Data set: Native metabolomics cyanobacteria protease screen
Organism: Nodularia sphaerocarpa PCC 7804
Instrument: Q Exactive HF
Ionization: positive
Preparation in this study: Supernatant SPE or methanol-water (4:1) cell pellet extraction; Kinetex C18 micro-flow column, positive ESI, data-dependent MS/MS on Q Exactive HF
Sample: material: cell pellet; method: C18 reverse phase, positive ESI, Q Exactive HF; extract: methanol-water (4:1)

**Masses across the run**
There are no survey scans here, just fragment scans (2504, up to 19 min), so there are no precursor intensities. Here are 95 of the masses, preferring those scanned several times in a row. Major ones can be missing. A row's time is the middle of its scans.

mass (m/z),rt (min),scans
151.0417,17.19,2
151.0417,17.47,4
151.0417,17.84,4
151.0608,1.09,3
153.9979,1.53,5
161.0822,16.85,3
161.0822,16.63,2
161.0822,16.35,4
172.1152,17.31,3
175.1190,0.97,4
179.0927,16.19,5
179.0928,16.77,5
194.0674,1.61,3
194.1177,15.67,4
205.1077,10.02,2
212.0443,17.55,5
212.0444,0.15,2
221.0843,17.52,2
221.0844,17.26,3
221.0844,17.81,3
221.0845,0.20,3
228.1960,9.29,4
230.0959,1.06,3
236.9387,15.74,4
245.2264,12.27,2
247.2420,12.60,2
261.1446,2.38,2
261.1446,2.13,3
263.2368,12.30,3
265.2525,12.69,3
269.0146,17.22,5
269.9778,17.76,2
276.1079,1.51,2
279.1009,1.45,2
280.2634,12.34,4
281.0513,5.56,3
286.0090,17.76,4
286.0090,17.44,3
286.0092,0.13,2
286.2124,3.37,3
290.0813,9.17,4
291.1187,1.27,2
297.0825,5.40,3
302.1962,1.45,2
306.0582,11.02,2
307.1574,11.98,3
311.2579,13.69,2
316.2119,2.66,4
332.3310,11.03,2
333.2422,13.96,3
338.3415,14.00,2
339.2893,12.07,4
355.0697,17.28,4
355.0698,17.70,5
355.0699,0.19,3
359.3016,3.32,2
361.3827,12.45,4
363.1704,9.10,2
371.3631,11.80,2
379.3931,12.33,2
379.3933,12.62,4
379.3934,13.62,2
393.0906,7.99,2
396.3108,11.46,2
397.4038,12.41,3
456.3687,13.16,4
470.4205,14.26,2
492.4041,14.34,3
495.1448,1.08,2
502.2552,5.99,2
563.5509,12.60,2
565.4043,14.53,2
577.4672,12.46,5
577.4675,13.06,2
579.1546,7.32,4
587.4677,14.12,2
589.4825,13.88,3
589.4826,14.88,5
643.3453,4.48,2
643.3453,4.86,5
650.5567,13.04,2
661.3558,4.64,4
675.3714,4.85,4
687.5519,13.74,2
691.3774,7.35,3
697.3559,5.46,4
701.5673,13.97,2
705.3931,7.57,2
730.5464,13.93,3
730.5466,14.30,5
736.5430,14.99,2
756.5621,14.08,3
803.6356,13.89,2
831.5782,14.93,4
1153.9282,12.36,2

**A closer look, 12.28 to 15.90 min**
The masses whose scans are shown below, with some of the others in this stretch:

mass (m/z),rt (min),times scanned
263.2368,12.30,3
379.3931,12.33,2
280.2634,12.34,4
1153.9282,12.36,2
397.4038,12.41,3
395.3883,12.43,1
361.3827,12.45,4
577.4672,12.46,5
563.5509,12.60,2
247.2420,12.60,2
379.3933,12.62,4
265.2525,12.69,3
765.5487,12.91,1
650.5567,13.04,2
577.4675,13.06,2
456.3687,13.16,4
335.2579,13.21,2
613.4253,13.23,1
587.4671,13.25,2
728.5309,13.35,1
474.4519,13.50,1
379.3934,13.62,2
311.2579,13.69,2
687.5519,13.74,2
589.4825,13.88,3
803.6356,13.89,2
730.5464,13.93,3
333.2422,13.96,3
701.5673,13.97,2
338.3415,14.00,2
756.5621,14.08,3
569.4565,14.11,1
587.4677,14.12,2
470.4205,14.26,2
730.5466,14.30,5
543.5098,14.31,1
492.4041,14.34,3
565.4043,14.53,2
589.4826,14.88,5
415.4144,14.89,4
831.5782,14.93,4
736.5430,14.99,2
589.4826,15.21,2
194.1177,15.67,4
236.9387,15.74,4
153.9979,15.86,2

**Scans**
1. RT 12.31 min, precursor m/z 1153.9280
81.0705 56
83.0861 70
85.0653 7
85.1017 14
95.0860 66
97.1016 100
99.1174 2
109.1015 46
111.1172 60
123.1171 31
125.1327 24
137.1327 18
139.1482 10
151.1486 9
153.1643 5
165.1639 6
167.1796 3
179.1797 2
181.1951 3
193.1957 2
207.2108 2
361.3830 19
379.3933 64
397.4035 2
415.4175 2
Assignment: Tentative composition C64H129O16+. Estimated probability 0.54.
Peak assignments: m/z 81.0705 C6H9+; m/z 83.0861 C6H11+; m/z 85.0653 C5H9O+; m/z 85.1017 C6H13+; m/z 95.0860 C7H11+; m/z 97.1016 C7H13+; m/z 109.1015 C8H13+; m/z 111.1172 C8H15+; m/z 123.1171 C9H15+; m/z 125.1327 C9H17+; m/z 137.1327 C10H17+; m/z 139.1482 C10H19+; m/z 151.1486 C11H19+; m/z 153.1643 C11H21+; m/z 165.1639 C12H21+; m/z 361.3830 C26H49+; m/z 379.3933 C26H51O+

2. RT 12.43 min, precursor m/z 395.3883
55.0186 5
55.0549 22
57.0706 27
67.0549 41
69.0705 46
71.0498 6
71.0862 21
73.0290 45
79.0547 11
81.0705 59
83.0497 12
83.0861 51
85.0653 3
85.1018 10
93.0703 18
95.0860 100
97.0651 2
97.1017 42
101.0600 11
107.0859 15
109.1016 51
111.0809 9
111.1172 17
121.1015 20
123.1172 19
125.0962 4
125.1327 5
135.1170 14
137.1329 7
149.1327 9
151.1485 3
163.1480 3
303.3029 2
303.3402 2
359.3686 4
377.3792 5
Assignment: Tentatively the lipid FA 26:1 (C26H50O2, [M+H]+). Estimated probability 0.69.
Peak assignments: m/z 55.0186 C3H3O+; m/z 55.0549 C4H7+; m/z 57.0706 C4H9+; m/z 67.0549 C5H7+; m/z 69.0705 C5H9+; m/z 71.0498 C4H7O+; m/z 71.0862 C5H11+; m/z 73.0290 C3H5O2+; m/z 79.0547 C6H7+; m/z 81.0705 C6H9+; m/z 83.0497 C5H7O+; m/z 83.0861 C6H11+; m/z 85.1018 C6H13+; m/z 93.0703 C7H9+; m/z 95.0860 C7H11+; m/z 97.1017 C7H13+; m/z 101.0600 C5H9O2+; m/z 107.0859 C8H11+; m/z 109.1016 C8H13+; m/z 111.0809 C7H11O+; m/z 111.1172 C8H15+; m/z 121.1015 C9H13+; m/z 123.1172 C9H15+; m/z 125.0962 C8H13O+; m/z 125.1327 C9H17+; m/z 135.1170 C10H15+; m/z 137.1329 C10H17+; m/z 149.1327 C11H17+; m/z 377.3792 C26H49O+

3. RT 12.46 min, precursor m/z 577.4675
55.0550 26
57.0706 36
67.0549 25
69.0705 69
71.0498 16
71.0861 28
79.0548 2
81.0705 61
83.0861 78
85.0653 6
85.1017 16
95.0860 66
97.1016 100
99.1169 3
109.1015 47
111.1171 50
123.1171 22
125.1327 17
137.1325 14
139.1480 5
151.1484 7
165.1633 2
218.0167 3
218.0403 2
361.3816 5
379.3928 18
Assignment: [M+H]+ of C32H64O8; probably CC(O)CCCCCCCCCCCCCCCCCCCCCC(O)CCOC1OC(CO)C(O)C(O)C1O or a near isomer. Estimated probability 0.79.
Peak assignments: m/z 55.0550 C4H7+; m/z 57.0706 C4H9+; m/z 67.0549 C5H7+; m/z 69.0705 C5H9+; m/z 71.0498 C4H7O+; m/z 71.0861 C5H11+; m/z 81.0705 C6H9+; m/z 83.0861 C6H11+; m/z 85.0653 C5H9O+; m/z 85.1017 C6H13+; m/z 95.0860 C7H11+; m/z 97.1016 C7H13+; m/z 109.1015 C8H13+; m/z 111.1171 C8H15+; m/z 123.1171 C9H15+; m/z 125.1327 C9H17+; m/z 137.1325 C10H17+; m/z 139.1480 C10H19+; m/z 151.1484 C11H19+
Ranked candidates for C32H64O8 [M+H]+: CC(O)CCCCCCCCCCCCCCCCCCCCCC(O)CCOC1OC(CO)C(O)C(O)C1O, p=48%; something else, p=52%

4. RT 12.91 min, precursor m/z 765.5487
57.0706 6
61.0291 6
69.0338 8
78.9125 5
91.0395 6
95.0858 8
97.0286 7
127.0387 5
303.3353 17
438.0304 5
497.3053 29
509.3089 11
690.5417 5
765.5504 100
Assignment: By mass alone: 97.0286 C5H5O2+, 95.0858 C7H11+, 91.0395 C3H7O3+, 69.0338 C4H5O+.

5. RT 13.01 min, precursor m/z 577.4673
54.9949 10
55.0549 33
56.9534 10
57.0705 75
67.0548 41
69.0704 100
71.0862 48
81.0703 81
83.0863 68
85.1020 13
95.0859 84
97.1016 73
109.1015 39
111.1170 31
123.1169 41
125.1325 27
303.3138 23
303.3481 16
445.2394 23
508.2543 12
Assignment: [M+H]+ of C32H64O8; probably CC(O)CCCCCCCCCCCCCCCCCCCCCC(O)CCOC1OC(CO)C(O)C(O)C1O or a near isomer. Estimated probability 0.78.
Peak assignments: m/z 55.0549 C4H7+; m/z 57.0705 C4H9+; m/z 67.0548 C5H7+; m/z 69.0704 C5H9+; m/z 71.0862 C5H11+; m/z 81.0703 C6H9+; m/z 83.0863 C6H11+; m/z 85.1020 C6H13+; m/z 95.0859 C7H11+; m/z 97.1016 C7H13+; m/z 109.1015 C8H13+; m/z 111.1170 C8H15+; m/z 123.1169 C9H15+; m/z 125.1325 C9H17+
Ranked candidates for C32H64O8 [M+H]+: CC(O)CCCCCCCCCCCCCCCCCCCCCC(O)CCOC1OC(CO)C(O)C(O)C1O, p=47%; something else, p=53%

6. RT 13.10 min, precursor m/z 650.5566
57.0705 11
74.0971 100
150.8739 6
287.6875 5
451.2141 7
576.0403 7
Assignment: Ranked ion formulas (unconfirmed): C36H76NO8+ 0.39. By mass alone: 74.0971 C4H12N+, 57.0705 C4H9+.

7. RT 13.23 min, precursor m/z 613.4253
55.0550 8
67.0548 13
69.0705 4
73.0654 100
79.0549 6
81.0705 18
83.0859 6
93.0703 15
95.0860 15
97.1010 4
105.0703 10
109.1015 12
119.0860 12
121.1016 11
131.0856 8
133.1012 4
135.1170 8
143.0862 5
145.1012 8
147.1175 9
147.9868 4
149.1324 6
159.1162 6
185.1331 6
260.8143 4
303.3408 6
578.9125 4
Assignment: Ranked ion formulas (unconfirmed): C41H57O4+ 0.68. The first would be C41H56O4 as [M+H]+. If C41H57O4+: fragments: 185.1331 C14H17+, 149.1324 C11H17+, 147.1175 C11H15+, 145.1012 C11H13+, 143.0862 C11H11+, 135.1170 C10H15+, 133.1012 C10H13+, 131.0856 C10H11+, 121.1016 C9H13+, 119.0860 C9H11+, 109.1015 C8H13+, 105.0703 C8H9+, 97.1010 C7H13+, 95.0860 C7H11+, 93.0703 C7H9+, 83.0859 C6H11+, 81.0705 C6H9+, 79.0549 C6H7+, 73.0654 C4H9O+, 69.0705 C5H9+, 67.0548 C5H7+, 55.0550 C4H7+.

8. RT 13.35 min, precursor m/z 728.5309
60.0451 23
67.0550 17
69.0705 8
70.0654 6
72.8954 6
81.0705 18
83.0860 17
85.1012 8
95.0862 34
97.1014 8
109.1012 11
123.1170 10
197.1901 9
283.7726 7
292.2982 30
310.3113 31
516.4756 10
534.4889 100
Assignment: Tentative composition C40H74NO10+. Estimated probability 0.64.
Peak assignments: m/z 60.0451 C2H6NO+; m/z 67.0550 C5H7+; m/z 69.0705 C5H9+; m/z 70.0654 C4H8N+; m/z 81.0705 C6H9+; m/z 83.0860 C6H11+; m/z 85.1012 C6H13+; m/z 95.0862 C7H11+; m/z 97.1014 C7H13+; m/z 109.1012 C8H13+; m/z 123.1170 C9H15+; m/z 197.1901 C13H25O+; m/z 310.3113 C20H40NO+; m/z 534.4889 C34H64NO3+

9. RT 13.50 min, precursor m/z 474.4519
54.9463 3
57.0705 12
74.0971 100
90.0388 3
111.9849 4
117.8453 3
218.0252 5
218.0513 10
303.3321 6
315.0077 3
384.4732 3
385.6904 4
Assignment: Ranked ion formulas (unconfirmed): C28H60NO4+ 0.72. If C28H60NO4+: fragments: 74.0971 C4H12N+, 57.0705 C4H9+.

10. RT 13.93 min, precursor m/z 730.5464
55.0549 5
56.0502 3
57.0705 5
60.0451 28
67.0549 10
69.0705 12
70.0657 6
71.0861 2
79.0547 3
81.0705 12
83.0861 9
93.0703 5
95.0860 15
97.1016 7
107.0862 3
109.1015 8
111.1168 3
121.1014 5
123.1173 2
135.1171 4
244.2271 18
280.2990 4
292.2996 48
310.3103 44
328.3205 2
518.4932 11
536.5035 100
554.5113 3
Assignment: Tentatively CCCCCCC=CCCCCCCCCCC(O)C(COC1OC(C(=O)O)C(O)C(O)C1O)NC(=O)C(O)CCCCCCCCCCCC or a related isomer (C40H75NO10, [M+H]+). Estimated probability 0.69.
Peak assignments: m/z 55.0549 C4H7+; m/z 57.0705 C4H9+; m/z 60.0451 C2H6NO+; m/z 67.0549 C5H7+; m/z 69.0705 C5H9+; m/z 70.0657 C4H8N+; m/z 81.0705 C6H9+; m/z 83.0861 C6H11+; m/z 93.0703 C7H9+; m/z 95.0860 C7H11+; m/z 97.1016 C7H13+; m/z 109.1015 C8H13+; m/z 121.1014 C9H13+; m/z 135.1171 C10H15+; m/z 244.2271 C14H30NO2+; m/z 310.3103 C20H40NO+; m/z 518.4932 C34H64NO2+; m/z 536.5035 C34H66NO3+

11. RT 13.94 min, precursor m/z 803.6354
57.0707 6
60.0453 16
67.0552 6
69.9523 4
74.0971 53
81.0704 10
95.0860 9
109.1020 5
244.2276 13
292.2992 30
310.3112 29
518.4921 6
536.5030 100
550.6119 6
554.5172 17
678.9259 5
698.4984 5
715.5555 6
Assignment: By mass alone: 95.0860 C7H11+, 81.0704 C6H9+, 74.0971 C4H12N+.

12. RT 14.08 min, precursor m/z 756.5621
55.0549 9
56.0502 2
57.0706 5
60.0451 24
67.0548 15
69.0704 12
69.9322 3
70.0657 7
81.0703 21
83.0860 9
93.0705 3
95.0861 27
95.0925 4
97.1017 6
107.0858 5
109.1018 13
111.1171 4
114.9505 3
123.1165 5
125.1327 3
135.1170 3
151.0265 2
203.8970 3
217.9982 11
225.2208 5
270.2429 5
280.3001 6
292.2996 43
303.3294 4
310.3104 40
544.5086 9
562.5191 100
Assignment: Tentatively CCCCC=CCCCCCCCCC(O)C(=O)NC(COC1OC(C(=O)O)C(O)C(O)C1O)C(O)CCCCCCCCCC=CCCCCCC or a related isomer (C42H77NO10, [M+H]+). Estimated probability 0.52.
Peak assignments: m/z 55.0549 C4H7+; m/z 57.0706 C4H9+; m/z 60.0451 C2H6NO+; m/z 67.0548 C5H7+; m/z 69.0704 C5H9+; m/z 70.0657 C4H8N+; m/z 81.0703 C6H9+; m/z 83.0860 C6H11+; m/z 95.0861 C7H11+; m/z 97.1017 C7H13+; m/z 107.0858 C8H11+; m/z 109.1018 C8H13+; m/z 123.1165 C9H15+; m/z 270.2429 C16H32NO2+; m/z 280.3001 C19H38N+; m/z 310.3104 C20H40NO+; m/z 544.5086 C36H66NO2+; m/z 562.5191 C36H68NO3+
Ranked candidates for C42H77NO10 [M+H]+: CCCCC=CCCCCCCCCC(O)C(=O)NC(COC1OC(C(=O)O)C(O)C(O)C1O)C(O)CCCCCCCCCC=CCCCCCC, p=19%; something else, p=81%

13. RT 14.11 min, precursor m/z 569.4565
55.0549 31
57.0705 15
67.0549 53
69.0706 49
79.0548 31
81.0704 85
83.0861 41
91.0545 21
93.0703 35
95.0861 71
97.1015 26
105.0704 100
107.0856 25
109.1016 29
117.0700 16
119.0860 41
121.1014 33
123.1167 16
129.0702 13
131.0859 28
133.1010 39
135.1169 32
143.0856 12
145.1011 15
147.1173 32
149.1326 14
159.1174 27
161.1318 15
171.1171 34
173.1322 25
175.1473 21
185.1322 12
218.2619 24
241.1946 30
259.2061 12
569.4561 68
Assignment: Tentative composition C37H61O4+. Estimated probability 0.59.
Peak assignments: m/z 55.0549 C4H7+; m/z 57.0705 C4H9+; m/z 67.0549 C5H7+; m/z 69.0706 C5H9+; m/z 79.0548 C6H7+; m/z 81.0704 C6H9+; m/z 83.0861 C6H11+; m/z 91.0545 C7H7+; m/z 93.0703 C7H9+; m/z 95.0861 C7H11+; m/z 97.1015 C7H13+; m/z 105.0704 C8H9+; m/z 107.0856 C8H11+; m/z 109.1016 C8H13+; m/z 117.0700 C9H9+; m/z 119.0860 C9H11+; m/z 121.1014 C9H13+; m/z 123.1167 C9H15+; m/z 129.0702 C10H9+; m/z 131.0859 C10H11+; m/z 133.1010 C10H13+; m/z 135.1169 C10H15+; m/z 143.0856 C11H11+; m/z 145.1011 C11H13+; m/z 147.1173 C11H15+; m/z 149.1326 C11H17+; m/z 159.1174 C12H15+; m/z 171.1171 C13H15+; m/z 173.1322 C13H17+; m/z 185.1322 C14H17+; m/z 259.2061 C18H27O+; m/z 569.4561 C37H61O4+ (precursor)

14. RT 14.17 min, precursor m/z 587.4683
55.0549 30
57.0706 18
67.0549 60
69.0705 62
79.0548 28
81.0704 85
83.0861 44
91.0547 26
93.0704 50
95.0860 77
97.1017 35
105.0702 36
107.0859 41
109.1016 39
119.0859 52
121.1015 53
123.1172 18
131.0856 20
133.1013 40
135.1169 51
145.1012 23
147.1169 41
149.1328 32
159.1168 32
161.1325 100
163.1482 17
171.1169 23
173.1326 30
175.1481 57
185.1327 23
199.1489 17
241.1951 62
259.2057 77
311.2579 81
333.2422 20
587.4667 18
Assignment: Tentative composition C37H63O5+.
Peak assignments: m/z 55.0549 C4H7+; m/z 57.0706 C4H9+; m/z 67.0549 C5H7+; m/z 69.0705 C5H9+; m/z 79.0548 C6H7+; m/z 81.0704 C6H9+; m/z 83.0861 C6H11+; m/z 91.0547 C7H7+; m/z 93.0704 C7H9+; m/z 95.0860 C7H11+; m/z 97.1017 C7H13+; m/z 105.0702 C8H9+; m/z 107.0859 C8H11+; m/z 109.1016 C8H13+; m/z 119.0859 C9H11+; m/z 121.1015 C9H13+; m/z 123.1172 C9H15+; m/z 131.0856 C10H11+; m/z 133.1013 C10H13+; m/z 135.1169 C10H15+; m/z 145.1012 C11H13+; m/z 147.1169 C11H15+; m/z 149.1328 C11H17+; m/z 159.1168 C12H15+; m/z 161.1325 C12H17+; m/z 163.1482 C12H19+; m/z 171.1169 C13H15+; m/z 173.1326 C13H17+; m/z 175.1481 C13H19+; m/z 185.1327 C14H17+; m/z 199.1489 C15H19+; m/z 241.1951 C18H25+; m/z 259.2057 C18H27O+; m/z 311.2579 C19H35O3+; m/z 587.4667 C37H63O5+ (precursor)

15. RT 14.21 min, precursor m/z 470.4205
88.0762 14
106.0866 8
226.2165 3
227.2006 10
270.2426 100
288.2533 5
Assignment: Composition C28H56NO4+; not identified further. Estimated probability 1.00. Likely class: Fatty Acyls.
Peak assignments: m/z 88.0762 C4H10NO+; m/z 106.0866 C4H12NO2+; m/z 227.2006 C14H27O2+; m/z 270.2426 C16H32NO2+; m/z 288.2533 C16H34NO3+

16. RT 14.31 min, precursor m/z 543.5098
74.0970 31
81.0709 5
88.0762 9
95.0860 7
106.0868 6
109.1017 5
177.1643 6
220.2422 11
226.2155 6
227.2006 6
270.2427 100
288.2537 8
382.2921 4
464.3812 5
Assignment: Tentative composition C32H67N2O4+. Estimated probability 0.75.
Peak assignments: m/z 74.0970 C4H12N+; m/z 81.0709 C6H9+; m/z 88.0762 C4H10NO+; m/z 95.0860 C7H11+; m/z 106.0868 C4H12NO2+; m/z 109.1017 C8H13+; m/z 177.1643 C13H21+; m/z 227.2006 C14H27O2+; m/z 270.2427 C16H32NO2+; m/z 288.2537 C16H34NO3+

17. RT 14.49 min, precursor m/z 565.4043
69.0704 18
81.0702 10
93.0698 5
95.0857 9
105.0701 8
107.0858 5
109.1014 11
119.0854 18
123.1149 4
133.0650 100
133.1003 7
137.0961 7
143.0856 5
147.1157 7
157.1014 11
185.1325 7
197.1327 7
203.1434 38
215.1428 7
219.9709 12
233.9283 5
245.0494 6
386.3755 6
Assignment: Likely Canthaxanthin (Euglenanone), CC(C=CC=C(C)C=CC1=C(C)C(=O)CCC1(C)C)=CC=CC=C(C)C=CC=C(C)C=CC1=C(C)C(=O)CCC1(C)C (C40H52O2, [M+H]+). Estimated probability 0.70. Likely class: Prenol lipids.
Peak assignments: m/z 69.0704 C5H9+; m/z 81.0702 C6H9+; m/z 93.0698 C7H9+; m/z 95.0857 C7H11+; m/z 105.0701 C8H9+; m/z 107.0858 C8H11+; m/z 109.1014 C8H13+; m/z 119.0854 C9H11+; m/z 133.0650 C9H9O+; m/z 137.0961 C9H13O+ (piece *C1=C(C)C(=O)CCC1(C)C); m/z 143.0856 C11H11+; m/z 157.1014 C12H13+; m/z 185.1325 C14H17+; m/z 197.1327 C15H17+; m/z 203.1434 C14H19O+ (piece *C=C(C)C=CC1=C(C)C(=O)CCC1(C)C); m/z 215.1428 C15H19O+
Ranked candidates for C40H52O2 [M+H]+: Canthaxanthin (Euglenanone), CC(C=CC=C(C)C=CC1=C(C)C(=O)CCC1(C)C)=CC=CC=C(C)C=CC=C(C)C=CC1=C(C)C(=O)CCC1(C)C, p=70%; CC(C=CC=C(C)C=CC1=CC(=O)C(C)CC1(C)C)=CC=CC=C(C)C=CC=C(C)C=CC1=C(C)C(=O)CCC1(C)C, p=5%; CC(C=CC=C(C)C=CC1=C(C)C(=O)CCC1(C)C)=CC=CC=C(C)C=CC=C(C)C=CC1C=C(C)C(=O)CC1(C)C, p=3%; something else, p=22%

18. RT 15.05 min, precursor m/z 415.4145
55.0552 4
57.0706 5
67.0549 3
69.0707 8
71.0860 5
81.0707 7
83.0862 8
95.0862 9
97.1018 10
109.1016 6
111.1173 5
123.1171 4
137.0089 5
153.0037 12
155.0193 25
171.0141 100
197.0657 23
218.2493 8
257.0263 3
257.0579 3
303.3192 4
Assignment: By mass alone: 111.1173 C8H15+, 109.1016 C8H13+, 97.1018 C7H13+, 95.0862 C7H11+, 83.0862 C6H11+.

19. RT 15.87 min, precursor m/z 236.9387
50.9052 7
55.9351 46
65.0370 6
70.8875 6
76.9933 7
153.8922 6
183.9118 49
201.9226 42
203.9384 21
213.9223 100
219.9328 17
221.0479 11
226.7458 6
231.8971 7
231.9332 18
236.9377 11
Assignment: Likely inorganic or metal-containing ion. Estimated probability 0.80.

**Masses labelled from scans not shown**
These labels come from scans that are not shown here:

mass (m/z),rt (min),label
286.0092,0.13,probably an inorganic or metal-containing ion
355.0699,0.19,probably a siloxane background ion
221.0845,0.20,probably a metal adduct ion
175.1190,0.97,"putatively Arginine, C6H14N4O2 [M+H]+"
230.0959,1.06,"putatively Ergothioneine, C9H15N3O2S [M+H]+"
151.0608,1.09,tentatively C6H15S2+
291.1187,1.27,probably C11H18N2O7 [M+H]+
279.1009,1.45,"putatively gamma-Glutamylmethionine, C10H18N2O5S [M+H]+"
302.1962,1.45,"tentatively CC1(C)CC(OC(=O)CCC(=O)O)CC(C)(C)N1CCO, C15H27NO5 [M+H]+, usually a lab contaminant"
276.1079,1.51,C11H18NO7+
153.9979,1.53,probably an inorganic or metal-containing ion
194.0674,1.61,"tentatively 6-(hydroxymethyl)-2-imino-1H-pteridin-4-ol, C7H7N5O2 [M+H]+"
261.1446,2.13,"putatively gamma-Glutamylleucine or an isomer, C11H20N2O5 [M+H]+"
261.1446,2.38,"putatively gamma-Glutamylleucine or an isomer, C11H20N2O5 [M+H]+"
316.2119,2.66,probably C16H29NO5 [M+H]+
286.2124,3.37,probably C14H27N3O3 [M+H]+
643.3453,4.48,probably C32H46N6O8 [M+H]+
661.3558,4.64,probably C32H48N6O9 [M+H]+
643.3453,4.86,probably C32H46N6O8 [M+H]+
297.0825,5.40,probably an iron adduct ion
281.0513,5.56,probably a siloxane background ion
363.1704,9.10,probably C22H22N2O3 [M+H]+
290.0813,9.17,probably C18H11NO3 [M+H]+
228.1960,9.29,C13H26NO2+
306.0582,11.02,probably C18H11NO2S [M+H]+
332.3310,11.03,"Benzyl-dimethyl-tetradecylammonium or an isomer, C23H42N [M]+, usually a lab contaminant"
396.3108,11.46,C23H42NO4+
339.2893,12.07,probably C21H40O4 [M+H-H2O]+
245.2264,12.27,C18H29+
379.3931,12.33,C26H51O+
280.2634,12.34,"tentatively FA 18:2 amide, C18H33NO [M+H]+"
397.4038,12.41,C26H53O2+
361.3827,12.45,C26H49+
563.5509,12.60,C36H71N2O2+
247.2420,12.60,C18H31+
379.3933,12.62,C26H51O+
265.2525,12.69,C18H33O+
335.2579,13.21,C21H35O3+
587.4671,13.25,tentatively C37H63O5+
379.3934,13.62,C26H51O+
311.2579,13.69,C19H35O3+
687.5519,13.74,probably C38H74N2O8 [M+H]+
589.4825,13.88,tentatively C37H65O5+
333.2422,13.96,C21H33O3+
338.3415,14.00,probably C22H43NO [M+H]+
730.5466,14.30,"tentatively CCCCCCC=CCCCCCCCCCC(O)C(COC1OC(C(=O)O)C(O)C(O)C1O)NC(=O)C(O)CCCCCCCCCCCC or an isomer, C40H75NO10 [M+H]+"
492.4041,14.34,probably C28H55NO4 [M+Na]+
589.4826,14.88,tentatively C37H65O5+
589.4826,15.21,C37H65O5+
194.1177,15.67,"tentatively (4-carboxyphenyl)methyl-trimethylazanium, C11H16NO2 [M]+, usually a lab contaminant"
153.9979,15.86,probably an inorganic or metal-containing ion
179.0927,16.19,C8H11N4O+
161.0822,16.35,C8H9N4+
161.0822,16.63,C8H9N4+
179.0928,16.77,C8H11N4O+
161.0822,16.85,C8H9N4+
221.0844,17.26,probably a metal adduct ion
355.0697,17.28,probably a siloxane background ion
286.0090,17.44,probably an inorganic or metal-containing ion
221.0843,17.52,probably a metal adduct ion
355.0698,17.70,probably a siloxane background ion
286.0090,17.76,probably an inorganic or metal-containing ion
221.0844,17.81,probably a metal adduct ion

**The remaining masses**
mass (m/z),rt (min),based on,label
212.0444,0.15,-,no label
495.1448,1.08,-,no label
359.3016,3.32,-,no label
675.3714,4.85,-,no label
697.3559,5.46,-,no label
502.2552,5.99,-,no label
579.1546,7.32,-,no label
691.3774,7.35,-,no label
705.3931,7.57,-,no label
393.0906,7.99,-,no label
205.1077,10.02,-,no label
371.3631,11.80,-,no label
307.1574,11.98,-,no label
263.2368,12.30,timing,probably [M+H-NH3]+ of the molecule that gives 280.2634 (tentatively FA 18:2 amide)
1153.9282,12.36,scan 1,tentatively C64H129O16+
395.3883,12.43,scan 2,"tentatively FA 26:1, C26H50O2 [M+H]+"
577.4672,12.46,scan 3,"likely CC(O)CCCCCCCCCCCCCCCCCCCCCC(O)CCOC1OC(CO)C(O)C(O)C1O or an isomer, C32H64O8 [M+H]+"
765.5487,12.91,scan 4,no label
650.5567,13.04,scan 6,no label
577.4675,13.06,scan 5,"likely CC(O)CCCCCCCCCCCCCCCCCCCCCC(O)CCOC1OC(CO)C(O)C(O)C1O or an isomer, C32H64O8 [M+H]+"
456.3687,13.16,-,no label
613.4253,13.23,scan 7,no label
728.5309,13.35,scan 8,tentatively C40H74NO10+
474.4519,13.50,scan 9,no label
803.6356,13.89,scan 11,no label
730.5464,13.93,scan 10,"tentatively CCCCCCC=CCCCCCCCCCC(O)C(COC1OC(C(=O)O)C(O)C(O)C1O)NC(=O)C(O)CCCCCCCCCCCC or an isomer, C40H75NO10 [M+H]+"
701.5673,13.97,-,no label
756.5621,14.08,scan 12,"tentatively CCCCC=CCCCCCCCCC(O)C(=O)NC(COC1OC(C(=O)O)C(O)C(O)C1O)C(O)CCCCCCCCCC=CCCCCCC or an isomer, C42H77NO10 [M+H]+"
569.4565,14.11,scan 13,tentatively C37H61O4+
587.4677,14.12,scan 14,tentatively C37H63O5+
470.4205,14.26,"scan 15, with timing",probably [M+H]+ of the molecule that gives 492.4041 (C28H55NO4)
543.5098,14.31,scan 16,tentatively C32H67N2O4+
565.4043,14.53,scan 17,"likely Canthaxanthin (Euglenanone), C40H52O2 [M+H]+"
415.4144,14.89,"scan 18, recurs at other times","no label (perhaps background, or a peak's tail)"
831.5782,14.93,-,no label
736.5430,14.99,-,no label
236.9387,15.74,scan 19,probably an inorganic or metal-containing ion
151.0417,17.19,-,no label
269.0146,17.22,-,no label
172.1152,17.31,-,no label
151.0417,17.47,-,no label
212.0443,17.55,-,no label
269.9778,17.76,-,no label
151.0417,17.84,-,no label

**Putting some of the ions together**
- At 12.34 min, 2 masses probably come from one molecule, tentatively FA 18:2 amide (C18H33NO): 280.2634 [M+H]+ and 263.2368 [M+H-NH3]+.
- At 14.34 min, 2 masses probably come from one molecule, C28H55NO4: 492.4041 [M+Na]+ and 470.4205 [M+H]+.